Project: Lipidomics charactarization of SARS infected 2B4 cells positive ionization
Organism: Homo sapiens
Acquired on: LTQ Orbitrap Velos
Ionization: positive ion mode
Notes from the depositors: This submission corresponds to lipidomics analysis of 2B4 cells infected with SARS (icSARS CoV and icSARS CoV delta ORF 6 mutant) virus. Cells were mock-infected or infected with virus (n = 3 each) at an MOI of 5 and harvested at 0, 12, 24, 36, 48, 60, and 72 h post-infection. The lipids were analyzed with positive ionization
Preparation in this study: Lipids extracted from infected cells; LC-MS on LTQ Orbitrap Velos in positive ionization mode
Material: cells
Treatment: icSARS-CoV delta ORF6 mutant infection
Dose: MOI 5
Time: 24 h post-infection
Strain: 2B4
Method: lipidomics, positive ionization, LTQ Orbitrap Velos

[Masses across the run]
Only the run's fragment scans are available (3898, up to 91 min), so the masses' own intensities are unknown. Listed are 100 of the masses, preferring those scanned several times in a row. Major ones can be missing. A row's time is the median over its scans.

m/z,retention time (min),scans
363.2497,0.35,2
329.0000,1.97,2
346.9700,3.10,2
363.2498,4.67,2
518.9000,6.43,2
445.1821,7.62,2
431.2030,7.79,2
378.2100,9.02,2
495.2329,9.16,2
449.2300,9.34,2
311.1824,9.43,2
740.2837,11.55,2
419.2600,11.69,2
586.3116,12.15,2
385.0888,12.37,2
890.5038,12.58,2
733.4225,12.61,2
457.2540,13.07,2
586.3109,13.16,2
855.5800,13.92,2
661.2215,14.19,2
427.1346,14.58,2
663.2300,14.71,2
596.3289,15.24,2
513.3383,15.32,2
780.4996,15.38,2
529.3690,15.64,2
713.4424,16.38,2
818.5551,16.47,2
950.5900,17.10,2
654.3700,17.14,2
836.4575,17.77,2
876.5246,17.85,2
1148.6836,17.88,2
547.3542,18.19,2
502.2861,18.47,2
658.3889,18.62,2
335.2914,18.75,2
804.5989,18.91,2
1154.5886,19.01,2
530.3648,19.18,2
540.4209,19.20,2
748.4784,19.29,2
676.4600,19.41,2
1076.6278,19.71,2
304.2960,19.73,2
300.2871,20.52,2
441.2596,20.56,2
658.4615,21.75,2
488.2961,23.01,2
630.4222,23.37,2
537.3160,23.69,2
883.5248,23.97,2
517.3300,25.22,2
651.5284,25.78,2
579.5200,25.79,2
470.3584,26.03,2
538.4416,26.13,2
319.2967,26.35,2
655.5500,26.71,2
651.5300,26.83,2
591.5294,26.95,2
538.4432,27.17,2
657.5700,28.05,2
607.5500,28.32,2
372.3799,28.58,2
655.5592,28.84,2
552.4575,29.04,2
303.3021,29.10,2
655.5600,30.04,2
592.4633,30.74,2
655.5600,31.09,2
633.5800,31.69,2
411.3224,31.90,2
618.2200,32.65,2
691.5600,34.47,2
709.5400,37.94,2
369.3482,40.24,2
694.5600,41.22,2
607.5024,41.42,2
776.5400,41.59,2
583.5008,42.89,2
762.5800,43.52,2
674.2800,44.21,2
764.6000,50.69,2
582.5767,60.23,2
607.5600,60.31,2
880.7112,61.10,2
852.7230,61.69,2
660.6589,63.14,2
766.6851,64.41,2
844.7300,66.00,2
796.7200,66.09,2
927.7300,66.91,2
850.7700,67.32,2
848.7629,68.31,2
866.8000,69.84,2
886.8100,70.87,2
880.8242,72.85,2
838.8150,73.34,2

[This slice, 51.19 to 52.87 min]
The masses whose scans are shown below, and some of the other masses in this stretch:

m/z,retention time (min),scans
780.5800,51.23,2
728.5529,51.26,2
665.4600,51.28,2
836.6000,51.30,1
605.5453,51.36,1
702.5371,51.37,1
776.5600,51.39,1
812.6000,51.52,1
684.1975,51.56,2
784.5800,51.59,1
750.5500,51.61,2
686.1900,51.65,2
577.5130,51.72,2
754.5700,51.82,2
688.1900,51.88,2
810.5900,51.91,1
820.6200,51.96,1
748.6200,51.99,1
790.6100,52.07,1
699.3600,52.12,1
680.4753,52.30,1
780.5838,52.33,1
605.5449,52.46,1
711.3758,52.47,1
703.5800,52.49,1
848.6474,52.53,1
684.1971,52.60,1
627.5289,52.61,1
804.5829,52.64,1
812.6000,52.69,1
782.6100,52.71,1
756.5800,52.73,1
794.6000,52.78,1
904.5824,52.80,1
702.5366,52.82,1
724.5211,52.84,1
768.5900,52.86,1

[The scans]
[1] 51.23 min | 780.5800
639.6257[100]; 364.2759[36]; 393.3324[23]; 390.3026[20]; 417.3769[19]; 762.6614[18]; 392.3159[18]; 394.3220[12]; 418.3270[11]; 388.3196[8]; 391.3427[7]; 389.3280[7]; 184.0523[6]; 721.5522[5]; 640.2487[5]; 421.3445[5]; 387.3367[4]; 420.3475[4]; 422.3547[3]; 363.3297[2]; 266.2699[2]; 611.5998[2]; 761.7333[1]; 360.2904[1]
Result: Tentative composition C45H83NO7P+. This scan alone may not settle the call. Estimated probability 0.68.
Peak formulas, by exact mass:
639.6257 C44H81NO+•
418.3270 C26H44NO3+
393.3324 C25H45O3+

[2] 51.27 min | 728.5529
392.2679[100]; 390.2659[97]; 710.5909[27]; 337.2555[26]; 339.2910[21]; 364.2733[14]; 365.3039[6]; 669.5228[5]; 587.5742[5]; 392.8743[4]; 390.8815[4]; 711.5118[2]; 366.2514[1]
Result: Tentative composition C41H79NO7P+. Estimated probability 0.87. Likely class: Glycerophospholipids. This scan alone may not settle the call.

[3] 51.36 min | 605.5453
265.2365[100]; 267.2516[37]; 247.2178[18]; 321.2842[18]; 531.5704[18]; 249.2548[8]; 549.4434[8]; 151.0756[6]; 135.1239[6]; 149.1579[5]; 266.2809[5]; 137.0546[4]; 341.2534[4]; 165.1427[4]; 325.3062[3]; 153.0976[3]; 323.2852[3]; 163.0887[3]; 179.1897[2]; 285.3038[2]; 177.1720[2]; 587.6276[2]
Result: Composition C39H73O4+; not identified further. This scan alone may not settle the call.

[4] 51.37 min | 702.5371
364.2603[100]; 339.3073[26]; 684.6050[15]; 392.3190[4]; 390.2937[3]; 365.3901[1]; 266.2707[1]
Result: Tentative composition C39H77NO7P+. Estimated probability 0.80. Likely class: Glycerophospholipids. This scan alone may not settle the call.
Peak formulas, by exact mass:
364.2603 C25H34NO+

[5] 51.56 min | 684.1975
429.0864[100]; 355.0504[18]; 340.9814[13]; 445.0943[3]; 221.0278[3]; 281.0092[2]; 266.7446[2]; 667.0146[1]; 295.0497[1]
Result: Likely siloxane background ion. This scan alone may not settle the call. Estimated probability 0.93.

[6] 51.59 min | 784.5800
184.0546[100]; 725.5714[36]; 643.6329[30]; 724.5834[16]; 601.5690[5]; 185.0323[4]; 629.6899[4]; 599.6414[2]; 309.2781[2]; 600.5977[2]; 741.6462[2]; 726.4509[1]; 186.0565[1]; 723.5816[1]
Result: Tentative composition C44H83NO8P+. Much of the strong signal is not assigned to this ion.

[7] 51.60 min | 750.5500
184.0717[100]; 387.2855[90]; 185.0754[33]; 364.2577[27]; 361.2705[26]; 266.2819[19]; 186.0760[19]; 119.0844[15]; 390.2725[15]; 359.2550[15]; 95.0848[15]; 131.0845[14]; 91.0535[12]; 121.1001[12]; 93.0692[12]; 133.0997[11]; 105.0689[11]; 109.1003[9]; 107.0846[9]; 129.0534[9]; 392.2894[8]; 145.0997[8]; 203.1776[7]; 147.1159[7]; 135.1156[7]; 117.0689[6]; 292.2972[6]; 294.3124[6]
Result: By mass alone: 147.1159 C11H15+, 145.0997 C11H13+, 135.1156 C10H15+, 133.0997 C10H13+, 131.0845 C10H11+, 129.0534 C6H9O3+, 121.1001 C9H13+, 119.0844 C9H11+, 117.0689 C9H9+, 109.1003 C8H13+, 107.0846 C8H11+, 105.0689 C8H9+, 95.0848 C7H11+, 93.0692 C7H9+, 91.0535 C7H7+. No confident formula. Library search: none.

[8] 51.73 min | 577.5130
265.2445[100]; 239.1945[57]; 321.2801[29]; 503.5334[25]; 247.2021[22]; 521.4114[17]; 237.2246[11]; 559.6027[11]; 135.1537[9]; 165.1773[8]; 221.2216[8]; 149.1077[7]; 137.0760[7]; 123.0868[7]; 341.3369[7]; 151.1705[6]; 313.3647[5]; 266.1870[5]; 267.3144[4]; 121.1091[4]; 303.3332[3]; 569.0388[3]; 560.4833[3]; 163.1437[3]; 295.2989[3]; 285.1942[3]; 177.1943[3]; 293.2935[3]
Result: Composition C37H69O4+; not identified further. This scan alone may not settle the call.

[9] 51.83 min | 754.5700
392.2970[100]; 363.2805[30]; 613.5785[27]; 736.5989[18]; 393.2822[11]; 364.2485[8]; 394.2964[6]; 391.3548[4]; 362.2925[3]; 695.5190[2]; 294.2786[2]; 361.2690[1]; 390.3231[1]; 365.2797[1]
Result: Tentative composition C43H81NO7P+.

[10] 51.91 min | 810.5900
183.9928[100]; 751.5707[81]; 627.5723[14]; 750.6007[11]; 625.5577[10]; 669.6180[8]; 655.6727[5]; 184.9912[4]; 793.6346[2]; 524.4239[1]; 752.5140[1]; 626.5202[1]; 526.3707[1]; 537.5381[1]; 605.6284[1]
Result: Tentative composition C46H85NO8P+. This scan alone may not settle the call. Estimated probability 0.50.

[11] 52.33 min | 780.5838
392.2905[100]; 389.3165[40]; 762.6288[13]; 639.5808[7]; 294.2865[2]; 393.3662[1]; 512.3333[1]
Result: Tentative composition C45H83NO7P+.
Peak formulas, by exact mass:
389.3165 C29H41+

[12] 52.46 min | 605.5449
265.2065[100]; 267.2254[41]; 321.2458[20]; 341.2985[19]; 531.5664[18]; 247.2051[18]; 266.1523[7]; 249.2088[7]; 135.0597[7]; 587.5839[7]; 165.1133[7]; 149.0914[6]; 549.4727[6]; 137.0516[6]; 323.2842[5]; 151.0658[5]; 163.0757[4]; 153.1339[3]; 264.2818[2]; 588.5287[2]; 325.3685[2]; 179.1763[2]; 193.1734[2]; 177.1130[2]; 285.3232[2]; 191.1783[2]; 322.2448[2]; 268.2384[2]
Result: Tentative composition C39H73O4+. This scan alone may not settle the call.

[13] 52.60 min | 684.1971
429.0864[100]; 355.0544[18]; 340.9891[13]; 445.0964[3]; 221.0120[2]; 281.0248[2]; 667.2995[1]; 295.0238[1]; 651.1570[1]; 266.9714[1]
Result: Likely siloxane background ion. This scan alone may not settle the call. Estimated probability 0.93.

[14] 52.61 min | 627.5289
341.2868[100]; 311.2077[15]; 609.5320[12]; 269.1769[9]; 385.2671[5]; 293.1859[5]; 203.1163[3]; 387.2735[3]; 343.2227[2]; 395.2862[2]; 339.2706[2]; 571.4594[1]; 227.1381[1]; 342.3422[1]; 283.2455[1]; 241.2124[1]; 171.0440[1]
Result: Composition C41H71O4+; not identified further. This scan alone may not settle the call.

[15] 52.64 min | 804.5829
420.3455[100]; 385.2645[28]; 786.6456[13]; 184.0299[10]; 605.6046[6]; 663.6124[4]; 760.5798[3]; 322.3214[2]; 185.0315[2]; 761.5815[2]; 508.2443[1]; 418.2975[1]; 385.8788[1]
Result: Composition C47H83NO7P+; not identified further. This scan alone may not settle the call.

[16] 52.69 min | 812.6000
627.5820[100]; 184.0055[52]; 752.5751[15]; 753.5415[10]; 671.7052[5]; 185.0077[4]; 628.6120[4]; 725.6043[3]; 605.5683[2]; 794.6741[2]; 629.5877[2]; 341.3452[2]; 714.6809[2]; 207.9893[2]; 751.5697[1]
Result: Tentative composition C46H85NO8P+. The selected precursor is its M+2 isotope peak. Estimated probability 0.60.

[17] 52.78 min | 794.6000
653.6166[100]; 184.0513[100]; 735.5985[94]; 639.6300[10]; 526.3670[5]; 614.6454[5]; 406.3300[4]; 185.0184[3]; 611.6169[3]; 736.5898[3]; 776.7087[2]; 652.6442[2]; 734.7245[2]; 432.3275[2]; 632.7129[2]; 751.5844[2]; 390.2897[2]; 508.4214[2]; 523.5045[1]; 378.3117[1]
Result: Tentative composition C46H85NO7P+. This scan alone may not settle the call. Estimated probability 0.79.
Peak formulas, by exact mass:
735.5985 C45H84O5P+
653.6166 C45H81O2+

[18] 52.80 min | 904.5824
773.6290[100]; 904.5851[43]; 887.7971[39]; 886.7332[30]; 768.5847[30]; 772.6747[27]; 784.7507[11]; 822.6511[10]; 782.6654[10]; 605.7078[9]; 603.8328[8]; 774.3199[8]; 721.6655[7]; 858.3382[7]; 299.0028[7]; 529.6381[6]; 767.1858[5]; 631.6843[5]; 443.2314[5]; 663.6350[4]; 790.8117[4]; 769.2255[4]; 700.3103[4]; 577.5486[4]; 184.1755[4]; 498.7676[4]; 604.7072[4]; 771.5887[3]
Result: Tentative composition C47H87NO13P+. Estimated probability 0.58.
Peak formulas, by exact mass:
904.5851 precursor
768.5847 C44H83NO7P+
443.2314 C26H36O4P+

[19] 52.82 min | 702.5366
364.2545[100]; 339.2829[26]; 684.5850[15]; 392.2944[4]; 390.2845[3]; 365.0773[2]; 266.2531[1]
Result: Composition C39H77NO7P+; not identified further.

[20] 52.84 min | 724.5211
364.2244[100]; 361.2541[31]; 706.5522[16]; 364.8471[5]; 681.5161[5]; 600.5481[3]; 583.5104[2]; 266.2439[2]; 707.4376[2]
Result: Tentative composition C41H75NO7P+. This scan alone may not settle the call. Estimated probability 0.82.
Peak formulas, by exact mass:
681.5161 C40H74O6P+
364.2244 C24H30NO2+

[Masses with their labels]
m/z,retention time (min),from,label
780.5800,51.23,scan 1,tentatively C45H83NO7P+
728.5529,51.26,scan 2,tentatively C41H79NO7P+
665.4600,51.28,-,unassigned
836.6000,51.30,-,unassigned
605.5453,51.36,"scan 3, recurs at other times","probably C39H73O4+ (perhaps background, or a peak's tail)"
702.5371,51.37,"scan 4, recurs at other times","tentatively C39H77NO7P+ (perhaps background, or a peak's tail)"
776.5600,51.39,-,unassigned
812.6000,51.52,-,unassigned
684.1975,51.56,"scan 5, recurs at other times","probably a siloxane background ion (perhaps background, or a peak's tail)"
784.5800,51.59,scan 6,tentatively C44H83NO8P+ (the spectrum may be mixed)
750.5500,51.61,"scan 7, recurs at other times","unassigned (perhaps background, or a peak's tail)"
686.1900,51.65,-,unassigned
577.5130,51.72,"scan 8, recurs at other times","probably C37H69O4+ (perhaps background, or a peak's tail)"
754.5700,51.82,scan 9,tentatively C43H81NO7P+
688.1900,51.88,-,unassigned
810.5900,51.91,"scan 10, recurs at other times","tentatively C46H85NO8P+ (perhaps background, or a peak's tail)"
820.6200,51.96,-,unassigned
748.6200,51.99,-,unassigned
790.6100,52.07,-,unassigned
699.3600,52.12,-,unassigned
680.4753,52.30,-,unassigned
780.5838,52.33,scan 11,tentatively C45H83NO7P+
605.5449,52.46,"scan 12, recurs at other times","tentatively C39H73O4+ (perhaps background, or a peak's tail)"
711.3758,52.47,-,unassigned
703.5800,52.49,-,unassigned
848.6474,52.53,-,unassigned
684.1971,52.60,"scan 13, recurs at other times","probably a siloxane background ion (perhaps background, or a peak's tail)"
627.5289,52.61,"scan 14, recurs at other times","probably C41H71O4+ (perhaps background, or a peak's tail)"
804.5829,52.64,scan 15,probably C47H83NO7P+
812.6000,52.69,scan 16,perhaps an isotope peak of C46H85NO8P+
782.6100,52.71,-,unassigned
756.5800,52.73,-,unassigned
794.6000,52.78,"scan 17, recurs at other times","tentatively C46H85NO7P+ (perhaps background, or a peak's tail)"
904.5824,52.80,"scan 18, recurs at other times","tentatively C47H87NO13P+ (perhaps background, or a peak's tail)"
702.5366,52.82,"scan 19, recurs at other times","probably C39H77NO7P+ (perhaps background, or a peak's tail)"
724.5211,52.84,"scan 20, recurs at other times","tentatively C41H75NO7P+ (perhaps background, or a peak's tail)"
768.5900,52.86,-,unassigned